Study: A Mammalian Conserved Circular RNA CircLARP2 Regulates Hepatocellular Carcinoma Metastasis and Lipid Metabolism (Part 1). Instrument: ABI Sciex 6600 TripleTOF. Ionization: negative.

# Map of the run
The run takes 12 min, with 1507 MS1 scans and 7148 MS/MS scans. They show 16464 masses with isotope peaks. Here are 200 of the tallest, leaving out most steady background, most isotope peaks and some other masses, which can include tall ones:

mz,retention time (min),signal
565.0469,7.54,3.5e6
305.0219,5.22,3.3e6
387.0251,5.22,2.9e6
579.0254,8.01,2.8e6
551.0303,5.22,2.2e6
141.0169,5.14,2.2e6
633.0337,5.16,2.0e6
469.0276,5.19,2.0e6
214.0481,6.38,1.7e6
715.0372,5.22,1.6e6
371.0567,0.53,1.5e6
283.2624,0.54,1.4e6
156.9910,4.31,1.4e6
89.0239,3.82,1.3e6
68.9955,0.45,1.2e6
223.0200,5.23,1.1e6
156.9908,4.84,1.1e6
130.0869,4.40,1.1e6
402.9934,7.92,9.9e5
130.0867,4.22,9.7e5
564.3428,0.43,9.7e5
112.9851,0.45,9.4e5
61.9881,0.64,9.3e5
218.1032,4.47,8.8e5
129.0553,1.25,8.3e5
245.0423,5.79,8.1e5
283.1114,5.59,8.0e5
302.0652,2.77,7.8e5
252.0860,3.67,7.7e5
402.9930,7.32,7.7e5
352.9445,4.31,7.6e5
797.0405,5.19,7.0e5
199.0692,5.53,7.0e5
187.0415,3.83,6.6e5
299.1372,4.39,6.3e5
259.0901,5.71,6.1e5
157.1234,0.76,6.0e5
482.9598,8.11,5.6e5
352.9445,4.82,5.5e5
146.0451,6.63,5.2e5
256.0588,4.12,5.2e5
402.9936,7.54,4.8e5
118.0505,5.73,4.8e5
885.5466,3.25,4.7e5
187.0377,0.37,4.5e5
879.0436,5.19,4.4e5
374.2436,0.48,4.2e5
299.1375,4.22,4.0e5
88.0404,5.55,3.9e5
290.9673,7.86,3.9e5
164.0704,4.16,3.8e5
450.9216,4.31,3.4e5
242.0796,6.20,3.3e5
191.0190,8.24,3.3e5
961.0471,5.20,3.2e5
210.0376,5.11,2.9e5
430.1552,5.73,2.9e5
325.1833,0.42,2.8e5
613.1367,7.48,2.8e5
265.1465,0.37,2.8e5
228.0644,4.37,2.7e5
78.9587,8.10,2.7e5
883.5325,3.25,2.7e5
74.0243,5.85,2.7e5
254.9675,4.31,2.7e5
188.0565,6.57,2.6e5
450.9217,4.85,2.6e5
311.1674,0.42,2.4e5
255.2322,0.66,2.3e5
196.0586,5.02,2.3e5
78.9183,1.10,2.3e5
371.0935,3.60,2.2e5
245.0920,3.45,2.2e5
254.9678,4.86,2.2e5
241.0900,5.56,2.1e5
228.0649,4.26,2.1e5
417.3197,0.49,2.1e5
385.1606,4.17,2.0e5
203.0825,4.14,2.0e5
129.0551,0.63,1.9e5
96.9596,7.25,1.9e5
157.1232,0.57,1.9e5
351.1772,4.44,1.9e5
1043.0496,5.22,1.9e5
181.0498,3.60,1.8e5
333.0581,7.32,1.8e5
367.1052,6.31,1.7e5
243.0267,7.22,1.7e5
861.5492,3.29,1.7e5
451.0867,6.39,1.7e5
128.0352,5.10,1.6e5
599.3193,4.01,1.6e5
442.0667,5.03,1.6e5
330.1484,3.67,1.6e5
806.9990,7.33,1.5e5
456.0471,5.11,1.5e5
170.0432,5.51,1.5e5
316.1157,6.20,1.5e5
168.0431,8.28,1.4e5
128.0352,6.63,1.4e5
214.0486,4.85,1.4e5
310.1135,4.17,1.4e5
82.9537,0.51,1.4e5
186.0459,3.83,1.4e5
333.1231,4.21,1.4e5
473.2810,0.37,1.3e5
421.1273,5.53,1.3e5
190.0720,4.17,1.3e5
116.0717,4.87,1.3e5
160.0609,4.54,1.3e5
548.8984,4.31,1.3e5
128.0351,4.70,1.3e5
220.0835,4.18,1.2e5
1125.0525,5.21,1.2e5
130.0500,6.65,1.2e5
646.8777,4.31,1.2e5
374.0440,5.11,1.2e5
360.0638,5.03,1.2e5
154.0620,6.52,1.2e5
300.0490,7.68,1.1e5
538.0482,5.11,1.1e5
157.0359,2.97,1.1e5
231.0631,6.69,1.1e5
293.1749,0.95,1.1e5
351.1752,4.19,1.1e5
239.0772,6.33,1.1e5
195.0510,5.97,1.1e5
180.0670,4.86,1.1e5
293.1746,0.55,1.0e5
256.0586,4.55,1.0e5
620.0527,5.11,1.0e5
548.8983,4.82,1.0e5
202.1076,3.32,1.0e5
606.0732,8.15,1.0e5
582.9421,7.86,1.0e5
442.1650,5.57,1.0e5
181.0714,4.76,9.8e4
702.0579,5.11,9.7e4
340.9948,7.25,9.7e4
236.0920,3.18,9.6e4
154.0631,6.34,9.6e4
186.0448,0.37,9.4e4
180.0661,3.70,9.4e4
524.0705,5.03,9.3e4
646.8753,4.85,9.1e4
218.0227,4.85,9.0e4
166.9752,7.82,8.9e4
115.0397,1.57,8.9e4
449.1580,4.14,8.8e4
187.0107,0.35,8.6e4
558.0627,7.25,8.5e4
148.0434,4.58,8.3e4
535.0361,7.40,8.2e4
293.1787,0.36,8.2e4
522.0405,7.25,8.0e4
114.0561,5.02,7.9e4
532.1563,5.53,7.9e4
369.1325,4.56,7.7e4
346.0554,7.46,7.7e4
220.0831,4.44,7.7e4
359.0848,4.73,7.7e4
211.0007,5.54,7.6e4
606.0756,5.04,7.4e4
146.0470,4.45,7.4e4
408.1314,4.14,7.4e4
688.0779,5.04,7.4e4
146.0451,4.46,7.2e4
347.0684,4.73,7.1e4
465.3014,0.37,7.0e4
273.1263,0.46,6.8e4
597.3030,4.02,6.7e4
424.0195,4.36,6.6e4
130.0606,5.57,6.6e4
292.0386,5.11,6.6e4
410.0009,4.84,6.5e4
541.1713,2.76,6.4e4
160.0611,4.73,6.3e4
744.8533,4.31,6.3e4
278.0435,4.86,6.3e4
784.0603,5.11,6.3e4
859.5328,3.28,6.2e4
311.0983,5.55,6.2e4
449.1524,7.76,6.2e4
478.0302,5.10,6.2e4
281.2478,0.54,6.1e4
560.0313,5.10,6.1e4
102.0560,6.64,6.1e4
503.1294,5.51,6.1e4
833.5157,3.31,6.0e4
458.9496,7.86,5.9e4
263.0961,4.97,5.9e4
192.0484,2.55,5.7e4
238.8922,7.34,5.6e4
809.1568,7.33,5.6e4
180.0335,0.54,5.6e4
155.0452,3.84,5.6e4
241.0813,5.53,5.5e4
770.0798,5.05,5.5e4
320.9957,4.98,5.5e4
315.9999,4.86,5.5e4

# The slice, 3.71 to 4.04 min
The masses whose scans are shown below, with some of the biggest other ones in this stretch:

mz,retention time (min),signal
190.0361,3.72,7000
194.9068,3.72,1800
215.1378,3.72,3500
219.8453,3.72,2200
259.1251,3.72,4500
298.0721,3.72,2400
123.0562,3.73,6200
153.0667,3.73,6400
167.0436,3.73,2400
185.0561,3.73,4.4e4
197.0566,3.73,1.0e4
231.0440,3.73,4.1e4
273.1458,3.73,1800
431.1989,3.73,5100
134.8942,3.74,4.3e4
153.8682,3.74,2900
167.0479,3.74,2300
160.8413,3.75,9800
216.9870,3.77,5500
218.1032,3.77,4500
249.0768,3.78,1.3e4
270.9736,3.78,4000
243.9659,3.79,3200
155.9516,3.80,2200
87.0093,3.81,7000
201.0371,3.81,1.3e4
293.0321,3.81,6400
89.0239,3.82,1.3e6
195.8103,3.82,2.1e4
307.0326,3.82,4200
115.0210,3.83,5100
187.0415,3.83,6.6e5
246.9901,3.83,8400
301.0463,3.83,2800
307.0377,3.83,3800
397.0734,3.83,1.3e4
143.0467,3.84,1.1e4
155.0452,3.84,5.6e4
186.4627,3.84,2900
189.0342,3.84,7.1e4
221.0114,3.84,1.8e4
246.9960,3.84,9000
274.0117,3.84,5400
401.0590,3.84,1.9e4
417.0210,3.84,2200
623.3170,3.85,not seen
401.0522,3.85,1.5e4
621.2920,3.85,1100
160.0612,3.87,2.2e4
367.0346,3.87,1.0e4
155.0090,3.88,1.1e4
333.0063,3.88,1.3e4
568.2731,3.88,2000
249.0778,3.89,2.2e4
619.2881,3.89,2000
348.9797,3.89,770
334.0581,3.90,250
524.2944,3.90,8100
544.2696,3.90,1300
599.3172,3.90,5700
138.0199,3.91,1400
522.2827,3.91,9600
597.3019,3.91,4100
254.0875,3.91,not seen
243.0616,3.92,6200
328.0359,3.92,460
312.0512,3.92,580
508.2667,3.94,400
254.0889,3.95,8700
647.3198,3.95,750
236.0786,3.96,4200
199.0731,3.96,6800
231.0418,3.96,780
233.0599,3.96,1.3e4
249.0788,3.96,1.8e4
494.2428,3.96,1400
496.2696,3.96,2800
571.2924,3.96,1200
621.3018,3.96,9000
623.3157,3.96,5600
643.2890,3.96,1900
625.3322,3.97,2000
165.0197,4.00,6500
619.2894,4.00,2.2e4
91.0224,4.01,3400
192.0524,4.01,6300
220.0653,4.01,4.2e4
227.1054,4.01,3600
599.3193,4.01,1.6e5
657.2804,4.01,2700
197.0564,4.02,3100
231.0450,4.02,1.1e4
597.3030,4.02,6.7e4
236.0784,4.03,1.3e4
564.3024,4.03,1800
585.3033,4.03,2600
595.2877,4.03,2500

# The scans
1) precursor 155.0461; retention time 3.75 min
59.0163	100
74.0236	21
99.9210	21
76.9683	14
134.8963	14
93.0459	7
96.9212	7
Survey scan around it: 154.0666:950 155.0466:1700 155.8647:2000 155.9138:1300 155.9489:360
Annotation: Best ion formula, uncertain: C6H7N2O3-. This scan alone may not settle the call. Some main peaks are unassigned, so the spectrum may be mixed.

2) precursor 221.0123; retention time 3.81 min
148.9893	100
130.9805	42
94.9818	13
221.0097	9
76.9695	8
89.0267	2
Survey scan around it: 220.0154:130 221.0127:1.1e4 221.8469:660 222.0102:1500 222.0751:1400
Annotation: Likely metal adduct ion. (p = 0.58)

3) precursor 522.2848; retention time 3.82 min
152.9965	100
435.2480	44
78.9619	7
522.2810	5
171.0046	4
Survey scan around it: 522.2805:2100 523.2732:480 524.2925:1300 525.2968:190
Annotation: [M-H]- of LPS 18:1, C24H46NO9P; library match, given at the level the spectrum supports. The chain is known only by its carbons and double bonds.
Peak assignments: 522.2810: precursor; 435.2480: C21H40O7P- (loss of C3H5NO2); 171.0046: C3H8O6P-; 152.9965: C3H6O5P-

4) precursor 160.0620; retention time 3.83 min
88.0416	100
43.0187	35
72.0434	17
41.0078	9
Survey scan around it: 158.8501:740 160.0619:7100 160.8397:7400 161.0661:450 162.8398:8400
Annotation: Ion C6H10NO4-, likely [M-H]- of C6H11NO4; structure open. (p = 0.99).
Peak assignments: 88.0416: C3H6NO2- (loss of C3H4O2); 43.0187: C2H3O-
Possible structures for C6H11NO4 [M-H]- (probability): 0.48 2-(2-hydroxypropanoylamino)propanoic acid, CC(O)C(=O)NC(C)C(=O)O; 0.52 something else

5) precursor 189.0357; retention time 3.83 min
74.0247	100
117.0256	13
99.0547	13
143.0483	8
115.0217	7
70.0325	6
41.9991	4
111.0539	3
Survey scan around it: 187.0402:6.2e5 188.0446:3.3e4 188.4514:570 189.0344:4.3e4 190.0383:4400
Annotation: By mass alone: 74.0247 C2H4NO2-. Often a marker: 74.0247 (glycinate); isomers are possible. Ranked ion formulas (unconfirmed): C6H9N2O3S- 0.45. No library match.

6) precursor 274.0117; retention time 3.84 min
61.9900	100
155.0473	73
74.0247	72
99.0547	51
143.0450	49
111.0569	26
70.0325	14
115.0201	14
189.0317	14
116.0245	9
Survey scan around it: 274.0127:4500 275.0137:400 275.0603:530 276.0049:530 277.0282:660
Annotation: By mass alone: 143.0450 C5H7N2O3-, 111.0569 C5H7N2O-, 74.0247 C2H4NO2-. Often a marker: 74.0247 (glycinate); isomers are possible. No formula scored well. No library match.

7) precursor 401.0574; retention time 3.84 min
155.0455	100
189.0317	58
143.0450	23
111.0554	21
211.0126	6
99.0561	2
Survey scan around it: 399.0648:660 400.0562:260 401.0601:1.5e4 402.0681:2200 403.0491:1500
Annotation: The ion is C12H18N4NaO6S2-. This ion alone may not settle the call. (p = 0.90).
Peak assignments: 155.0455: C6H7N2O3-

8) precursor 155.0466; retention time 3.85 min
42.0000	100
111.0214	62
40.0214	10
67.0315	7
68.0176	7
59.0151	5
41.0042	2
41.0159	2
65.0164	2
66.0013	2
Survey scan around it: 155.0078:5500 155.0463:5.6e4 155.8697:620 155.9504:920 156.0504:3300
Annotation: Best ion formula, uncertain: C6H7N2O3-. (p = 0.87).
Peak assignments: 111.0214: C4H3N2O2- (loss of C2H4O); 67.0315: C3H3N2- (loss of C3H4O3); 59.0151: C2H3O2- (loss of C4H4N2O); 42.0000: CNO-

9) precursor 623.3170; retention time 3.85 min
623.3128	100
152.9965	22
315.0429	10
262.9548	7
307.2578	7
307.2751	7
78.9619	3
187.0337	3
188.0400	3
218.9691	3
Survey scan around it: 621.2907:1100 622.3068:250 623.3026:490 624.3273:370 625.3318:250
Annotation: Probably LPI 20:2, C29H53O12P, as [M-H]-. (p = 0.72).
Peak assignments: 623.3128: precursor; 218.9691: C6H4O7P-; 152.9965: C3H6O5P-

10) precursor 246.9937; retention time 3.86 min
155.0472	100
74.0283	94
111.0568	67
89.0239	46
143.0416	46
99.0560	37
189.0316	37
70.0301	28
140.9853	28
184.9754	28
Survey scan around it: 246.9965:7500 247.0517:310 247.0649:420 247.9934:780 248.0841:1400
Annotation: By mass alone: 89.0239 C3H5O3-. Often a marker: 89.0239 (lactate); isomers are possible. No formula scored well. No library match.

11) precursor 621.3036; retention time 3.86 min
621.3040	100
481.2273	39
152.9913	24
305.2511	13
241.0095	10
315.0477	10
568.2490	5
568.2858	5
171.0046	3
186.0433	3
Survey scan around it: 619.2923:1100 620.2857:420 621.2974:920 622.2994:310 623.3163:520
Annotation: lysophosphatidylinositol; LPI 20:3; C29H51O12P; [M-H]-. The chain is known only by its carbons and double bonds.
Peak assignments: 621.3040: precursor; 305.2511: C20H33O2-; 241.0095: C6H10O8P-; 171.0046: C3H8O6P-

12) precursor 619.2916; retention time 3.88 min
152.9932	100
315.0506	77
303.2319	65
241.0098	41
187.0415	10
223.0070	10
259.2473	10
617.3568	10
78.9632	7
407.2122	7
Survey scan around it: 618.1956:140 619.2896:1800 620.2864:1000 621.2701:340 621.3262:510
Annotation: Lipid: LPI 20:4 (C29H49O12P, [M-H]-).
Peak assignments: 303.2319: C20H31O2-; 241.0098: C6H10O8P-; 223.0070: C6H7O9-; 187.0415: C11H7O3-

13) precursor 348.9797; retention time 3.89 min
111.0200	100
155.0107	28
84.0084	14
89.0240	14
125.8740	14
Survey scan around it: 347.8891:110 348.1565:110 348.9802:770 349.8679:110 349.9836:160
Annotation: By mass alone: 89.0240 C3H5O3-, 84.0084 C3H2NO2-. Ranked ion formulas (unconfirmed): C9H5N2O13- 0.22; C10H9N2O8S2- 0.08. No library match.

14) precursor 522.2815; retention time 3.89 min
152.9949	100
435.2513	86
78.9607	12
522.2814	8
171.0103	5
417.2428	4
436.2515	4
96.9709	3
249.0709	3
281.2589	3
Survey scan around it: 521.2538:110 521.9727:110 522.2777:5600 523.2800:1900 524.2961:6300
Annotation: LPS 18:1, C24H46NO9P, [M-H]- (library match).
Peak assignments: 522.2814: precursor; 435.2513: C21H40O7P- (loss of C3H5NO2); 417.2428: C21H38O6P-; 152.9949: C3H6O5P-; 96.9709: H2O4P-

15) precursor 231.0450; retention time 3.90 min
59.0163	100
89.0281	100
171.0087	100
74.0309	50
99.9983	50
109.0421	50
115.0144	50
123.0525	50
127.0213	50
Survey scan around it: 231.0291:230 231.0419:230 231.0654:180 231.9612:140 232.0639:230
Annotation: Ion C8H11N2O4S-, likely [M-H]- of C8H12N2O4S; structure open. This scan alone may not settle the call. (p = 0.88).
Peak assignments: 127.0213: C6H7OS-; 115.0144: C3H3N2O3-; 109.0421: C5H5N2O-

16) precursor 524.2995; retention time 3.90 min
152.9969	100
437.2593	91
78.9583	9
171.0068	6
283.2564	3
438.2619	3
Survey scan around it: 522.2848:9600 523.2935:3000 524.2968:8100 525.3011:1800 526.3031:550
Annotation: LPS 18:0, C24H48NO9P, [M-H]- (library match).
Peak assignments: 152.9969: C3H6O5P-; 78.9583: O3P-

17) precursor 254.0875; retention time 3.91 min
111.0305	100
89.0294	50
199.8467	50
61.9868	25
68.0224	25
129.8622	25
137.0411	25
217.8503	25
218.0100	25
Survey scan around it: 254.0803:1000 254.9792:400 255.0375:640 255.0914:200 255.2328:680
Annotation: Best ion formula, uncertain: C9H12N5O4-. This scan alone may not settle the call. Some main peaks are unassigned, so the spectrum may be mixed.

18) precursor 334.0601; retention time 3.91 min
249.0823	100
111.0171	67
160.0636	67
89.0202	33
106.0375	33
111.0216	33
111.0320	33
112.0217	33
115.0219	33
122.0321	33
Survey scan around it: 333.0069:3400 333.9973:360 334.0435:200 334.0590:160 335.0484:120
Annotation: Ion C10H15F3NO6S-, likely [M+CF3COO]- of C8H15NO4S; structure open. This ion alone may not settle the call. (p = 0.81) The spectrum may be mixed.
Peak assignments: 89.0202: C4H3F2-

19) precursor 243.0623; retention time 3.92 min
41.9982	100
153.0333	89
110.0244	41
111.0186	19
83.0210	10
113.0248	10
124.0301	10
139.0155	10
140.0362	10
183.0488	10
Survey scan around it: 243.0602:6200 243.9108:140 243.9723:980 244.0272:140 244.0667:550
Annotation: Neutral formula C9H12N2O6 ([M-H]-); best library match Pseudouridine, SMILES O=c1[nH]cc(C2OC(CO)C(O)C2O)c(=O)[nH]1.
Peak assignments: 140.0362: C6H6NO3-; 139.0155: C5H3N2O3-; 113.0248: C5H5O3-; 111.0186: C4H3N2O2- (*c1c[nH]c(=O)[nH]c1=O); 110.0244: C5H4NO2-; 41.9982: CNO- cyanate

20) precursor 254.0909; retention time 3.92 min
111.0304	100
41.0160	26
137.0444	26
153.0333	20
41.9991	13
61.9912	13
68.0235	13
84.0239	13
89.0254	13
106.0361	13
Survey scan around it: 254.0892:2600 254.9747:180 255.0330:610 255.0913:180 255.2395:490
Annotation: Best ion formula, uncertain: C9H12N5O4-. This scan alone may not settle the call. (p = 0.83).
Peak assignments: 89.0254: C3H5O3-; 41.9991: CNO-

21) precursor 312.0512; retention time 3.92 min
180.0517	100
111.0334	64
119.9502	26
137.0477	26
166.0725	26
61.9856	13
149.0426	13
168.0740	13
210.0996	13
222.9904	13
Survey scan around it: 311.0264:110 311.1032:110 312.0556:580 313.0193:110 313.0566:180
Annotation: No formula scored well. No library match.

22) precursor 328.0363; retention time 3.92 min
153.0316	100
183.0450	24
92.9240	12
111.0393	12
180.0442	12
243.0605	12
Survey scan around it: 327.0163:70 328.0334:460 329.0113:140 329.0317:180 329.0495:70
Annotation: No formula scored well. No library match.

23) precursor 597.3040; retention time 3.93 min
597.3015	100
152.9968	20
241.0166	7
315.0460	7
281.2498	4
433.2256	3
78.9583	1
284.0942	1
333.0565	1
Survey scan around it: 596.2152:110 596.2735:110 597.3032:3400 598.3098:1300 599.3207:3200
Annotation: The ion is C27H50O12P-. (p = 1.00). Class: Glycerophospholipids.
Peak assignments: 597.3015: precursor; 333.0565: C9H18O11P-; 281.2498: C18H33O2-; 152.9968: C3H6O5P-; 78.9583: O3P-

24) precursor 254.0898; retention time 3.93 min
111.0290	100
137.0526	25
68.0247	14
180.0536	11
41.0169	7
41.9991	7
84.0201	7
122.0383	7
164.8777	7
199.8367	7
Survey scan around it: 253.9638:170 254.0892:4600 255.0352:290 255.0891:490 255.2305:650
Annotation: Best ion formula, uncertain: C9H12N5O4-. This scan alone may not settle the call. Some main peaks are unassigned, so the spectrum may be mixed.

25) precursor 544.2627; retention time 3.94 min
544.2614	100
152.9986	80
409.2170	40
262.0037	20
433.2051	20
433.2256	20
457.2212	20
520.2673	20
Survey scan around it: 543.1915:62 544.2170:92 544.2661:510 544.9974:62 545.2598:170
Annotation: The ion is C24H44NNaO9P-. (p = 0.92) Class: Glycerophospholipids. This ion alone may not settle the call.

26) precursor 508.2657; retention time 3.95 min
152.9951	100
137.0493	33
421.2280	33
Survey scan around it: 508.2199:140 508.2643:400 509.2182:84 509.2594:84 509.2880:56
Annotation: Tentatively the lipid LPS 17:1 (C23H44NO9P, [M-H]-). (p = 0.50).
Peak assignments: 152.9951: C3H6O5P-

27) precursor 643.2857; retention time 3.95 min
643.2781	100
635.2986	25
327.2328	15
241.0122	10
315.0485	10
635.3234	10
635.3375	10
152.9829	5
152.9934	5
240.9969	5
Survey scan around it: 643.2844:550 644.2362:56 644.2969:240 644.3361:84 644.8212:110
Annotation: lysophosphatidylinositol; LPI 22:6; C31H49O12P; [M-H]-.

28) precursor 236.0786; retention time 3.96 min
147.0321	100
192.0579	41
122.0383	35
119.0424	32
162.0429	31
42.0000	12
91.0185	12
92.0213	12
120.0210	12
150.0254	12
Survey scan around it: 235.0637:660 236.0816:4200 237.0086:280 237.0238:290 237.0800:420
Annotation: The ion is C9H10N5O3-. (p = 0.98).
Peak assignments: 162.0429: C6H4N5O- (loss of C3H6O2); 42.0000: CNO-

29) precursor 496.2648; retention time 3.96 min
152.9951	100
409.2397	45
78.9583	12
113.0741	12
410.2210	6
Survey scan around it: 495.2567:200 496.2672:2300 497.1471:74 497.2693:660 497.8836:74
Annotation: Probably LPS 16:0, C22H44NO9P, as [M-H]-. (p = 0.86).
Peak assignments: 152.9951: C3H6O5P-; 78.9583: O3P-

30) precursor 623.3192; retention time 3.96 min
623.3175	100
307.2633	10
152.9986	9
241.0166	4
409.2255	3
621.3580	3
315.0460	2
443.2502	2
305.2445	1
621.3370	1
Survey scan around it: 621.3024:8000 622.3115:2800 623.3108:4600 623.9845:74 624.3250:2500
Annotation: Ion C29H52O12P-, likely [M-H]- of C29H53O12P; structure open.

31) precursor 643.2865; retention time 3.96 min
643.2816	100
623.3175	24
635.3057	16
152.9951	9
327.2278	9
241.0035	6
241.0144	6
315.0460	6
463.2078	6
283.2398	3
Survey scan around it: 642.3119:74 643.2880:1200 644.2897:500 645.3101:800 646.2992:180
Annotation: The ion is C29H49NaO12P-. This ion alone may not settle the call. (p = 0.98)

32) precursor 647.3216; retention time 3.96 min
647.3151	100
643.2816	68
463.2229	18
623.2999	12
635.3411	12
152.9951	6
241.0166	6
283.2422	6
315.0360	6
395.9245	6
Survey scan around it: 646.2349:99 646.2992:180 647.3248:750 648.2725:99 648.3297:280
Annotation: Best ion formula, uncertain: C31H52O12P-. This scan alone may not settle the call.

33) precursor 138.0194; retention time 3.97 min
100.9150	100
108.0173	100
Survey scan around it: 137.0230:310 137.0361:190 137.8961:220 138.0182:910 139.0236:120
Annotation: The ion is C6H4NO3-. This scan alone may not settle the call. Some main peaks are unassigned, so the spectrum may be mixed.

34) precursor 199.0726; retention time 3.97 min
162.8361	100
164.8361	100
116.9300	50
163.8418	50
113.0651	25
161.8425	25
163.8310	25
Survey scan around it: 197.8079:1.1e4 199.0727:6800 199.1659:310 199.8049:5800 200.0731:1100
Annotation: Best ion formula, uncertain: C8H11N2O4-. The call may need more than this one scan. Some main peaks are unassigned, so the spectrum may be mixed.

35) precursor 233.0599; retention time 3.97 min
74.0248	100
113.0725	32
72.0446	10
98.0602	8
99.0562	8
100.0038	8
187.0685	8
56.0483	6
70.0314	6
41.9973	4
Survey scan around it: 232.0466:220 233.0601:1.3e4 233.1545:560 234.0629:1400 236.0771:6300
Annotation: Ion C8H13N2O4S-, likely [M-H]- of C8H14N2O4S; structure open. (p = 0.92).
Peak assignments: 113.0725: C5H9N2O-; 100.0038: C3H2NO3-; 99.0562: C4H7N2O-; 98.0602: C5H8NO-; 74.0248: C2H4NO2-; 72.0446: C3H6NO-; 70.0314: C3H4NO-

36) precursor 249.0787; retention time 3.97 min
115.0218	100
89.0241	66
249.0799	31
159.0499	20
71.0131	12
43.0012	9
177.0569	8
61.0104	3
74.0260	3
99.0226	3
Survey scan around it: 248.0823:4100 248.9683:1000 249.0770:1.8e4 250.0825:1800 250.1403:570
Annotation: By mass alone: 89.0241 C3H5O3-, 71.0131 C3H3O2-. Often a marker: 89.0241 (lactate); isomers are possible. Ranked ion formulas (unconfirmed): C10H17O5S- 0.13. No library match.

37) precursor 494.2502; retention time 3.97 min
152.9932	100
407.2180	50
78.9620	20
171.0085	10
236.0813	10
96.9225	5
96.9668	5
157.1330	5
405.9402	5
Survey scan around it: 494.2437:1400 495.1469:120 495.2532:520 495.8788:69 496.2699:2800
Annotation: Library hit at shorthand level: LPS 16:1 | C22H42NO9P | [M-H]-.
Peak assignments: 407.2180: C19H36O7P- (loss of C3H5NO2)

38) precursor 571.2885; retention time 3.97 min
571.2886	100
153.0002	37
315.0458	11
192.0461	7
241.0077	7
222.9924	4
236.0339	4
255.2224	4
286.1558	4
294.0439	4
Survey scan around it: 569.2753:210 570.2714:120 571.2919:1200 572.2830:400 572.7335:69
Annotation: Best ion formula, uncertain: C25H48O12P-.

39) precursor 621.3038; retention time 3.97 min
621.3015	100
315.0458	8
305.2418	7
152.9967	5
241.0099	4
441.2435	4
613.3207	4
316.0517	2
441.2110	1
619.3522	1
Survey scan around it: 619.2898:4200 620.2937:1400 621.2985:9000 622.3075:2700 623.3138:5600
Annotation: The ion is C29H50O12P-. (p = 1.00).
Peak assignments: 621.3015: precursor; 441.2435: C23H38O6P-; 441.2110: C22H33O9-; 241.0099: C6H10O8P-; 152.9967: C3H6O5P-

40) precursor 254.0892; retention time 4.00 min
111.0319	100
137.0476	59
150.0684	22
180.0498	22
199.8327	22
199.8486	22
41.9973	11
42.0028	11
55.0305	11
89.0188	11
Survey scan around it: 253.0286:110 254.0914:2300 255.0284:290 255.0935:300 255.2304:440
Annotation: Best ion formula, uncertain: C9H12N5O4-. This scan alone may not settle the call. (p = 0.83).
Peak assignments: 150.0684: C7H8N3O-; 137.0476: C5H5N4O-; 55.0305: C2H3N2-; 41.9973: CNO-

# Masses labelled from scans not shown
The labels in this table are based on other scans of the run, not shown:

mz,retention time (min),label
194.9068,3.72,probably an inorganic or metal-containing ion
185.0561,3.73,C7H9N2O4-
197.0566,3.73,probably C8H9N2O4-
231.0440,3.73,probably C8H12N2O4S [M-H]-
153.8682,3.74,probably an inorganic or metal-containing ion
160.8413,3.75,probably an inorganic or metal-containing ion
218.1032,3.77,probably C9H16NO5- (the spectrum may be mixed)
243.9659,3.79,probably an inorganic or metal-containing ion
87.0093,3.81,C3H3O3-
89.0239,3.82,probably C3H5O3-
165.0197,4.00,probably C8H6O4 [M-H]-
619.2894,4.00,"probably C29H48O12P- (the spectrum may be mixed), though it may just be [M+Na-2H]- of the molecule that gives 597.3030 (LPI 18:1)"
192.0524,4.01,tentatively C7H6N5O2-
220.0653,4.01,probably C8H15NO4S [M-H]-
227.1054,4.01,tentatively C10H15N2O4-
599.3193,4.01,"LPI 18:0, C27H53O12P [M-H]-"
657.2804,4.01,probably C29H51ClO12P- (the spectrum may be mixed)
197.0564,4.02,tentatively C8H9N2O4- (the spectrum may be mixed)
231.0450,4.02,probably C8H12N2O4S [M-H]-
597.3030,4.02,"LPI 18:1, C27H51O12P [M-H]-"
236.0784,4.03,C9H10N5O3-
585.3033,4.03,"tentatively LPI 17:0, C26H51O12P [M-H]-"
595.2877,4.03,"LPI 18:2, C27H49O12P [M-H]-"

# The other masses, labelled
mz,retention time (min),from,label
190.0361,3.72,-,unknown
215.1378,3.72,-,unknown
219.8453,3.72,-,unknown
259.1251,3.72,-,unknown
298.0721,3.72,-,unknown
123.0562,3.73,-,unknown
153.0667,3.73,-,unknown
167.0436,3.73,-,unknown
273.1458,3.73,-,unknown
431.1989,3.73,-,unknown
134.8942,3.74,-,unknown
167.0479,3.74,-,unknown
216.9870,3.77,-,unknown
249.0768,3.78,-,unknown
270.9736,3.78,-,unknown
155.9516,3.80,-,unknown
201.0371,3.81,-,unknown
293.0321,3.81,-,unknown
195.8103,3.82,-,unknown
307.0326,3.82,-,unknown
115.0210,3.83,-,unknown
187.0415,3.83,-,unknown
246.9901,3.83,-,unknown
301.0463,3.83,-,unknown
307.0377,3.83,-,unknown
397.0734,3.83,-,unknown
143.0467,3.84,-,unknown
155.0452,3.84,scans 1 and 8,tentatively C6H7N2O3- (the spectrum may be mixed)
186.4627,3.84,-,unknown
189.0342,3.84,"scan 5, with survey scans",probably an isotope peak of 187.0415
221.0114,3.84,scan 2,probably a metal adduct ion
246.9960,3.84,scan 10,unknown
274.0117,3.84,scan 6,unknown
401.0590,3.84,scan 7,probably C12H18N4NaO6S2-
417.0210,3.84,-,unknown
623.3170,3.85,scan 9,"likely LPI 20:2, C29H53O12P [M-H]- (not in the survey scan, so doubtful)"
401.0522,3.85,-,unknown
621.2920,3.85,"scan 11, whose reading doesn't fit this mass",unknown
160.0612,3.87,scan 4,probably C6H11NO4 [M-H]-
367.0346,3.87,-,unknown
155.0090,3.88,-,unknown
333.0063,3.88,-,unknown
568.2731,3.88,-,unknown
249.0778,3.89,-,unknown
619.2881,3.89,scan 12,"LPI 20:4, C29H49O12P [M-H]-"
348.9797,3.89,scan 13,unknown
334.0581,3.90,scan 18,probably C8H15NO4S [M+CF3COO]- (the spectrum may be mixed)
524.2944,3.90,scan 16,"putatively LPS 18:0, C24H48NO9P [M-H]-"
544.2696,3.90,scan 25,probably C24H44NNaO9P-
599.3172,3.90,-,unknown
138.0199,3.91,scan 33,probably C6H4NO3- (the spectrum may be mixed)
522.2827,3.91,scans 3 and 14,"putatively LPS 18:1, C24H46NO9P [M-H]-"
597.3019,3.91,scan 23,C27H50O12P-
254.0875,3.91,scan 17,"tentatively C9H12N5O4- (the spectrum may be mixed) (not in the survey scan, so doubtful)"
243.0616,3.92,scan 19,"putatively Pseudouridine, C9H12N2O6 [M-H]-"
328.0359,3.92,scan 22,unknown
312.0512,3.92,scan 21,unknown
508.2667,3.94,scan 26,"tentatively LPS 17:1, C23H44NO9P [M-H]-"
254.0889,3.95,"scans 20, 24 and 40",tentatively C9H12N5O4-
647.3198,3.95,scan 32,tentatively C31H52O12P-
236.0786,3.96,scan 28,C9H10N5O3-
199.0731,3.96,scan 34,tentatively C8H11N2O4- (the spectrum may be mixed)
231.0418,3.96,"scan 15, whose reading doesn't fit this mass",unknown
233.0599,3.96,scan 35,probably C8H14N2O4S [M-H]-
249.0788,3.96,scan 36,unknown
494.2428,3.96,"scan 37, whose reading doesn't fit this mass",unknown
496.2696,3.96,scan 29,"likely LPS 16:0, C22H44NO9P [M-H]-"
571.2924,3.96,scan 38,tentatively C25H48O12P-
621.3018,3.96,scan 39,C29H50O12P-
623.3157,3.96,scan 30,probably C29H53O12P [M-H]-
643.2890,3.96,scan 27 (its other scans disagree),"LPI 22:6, C31H49O12P [M-H]-"
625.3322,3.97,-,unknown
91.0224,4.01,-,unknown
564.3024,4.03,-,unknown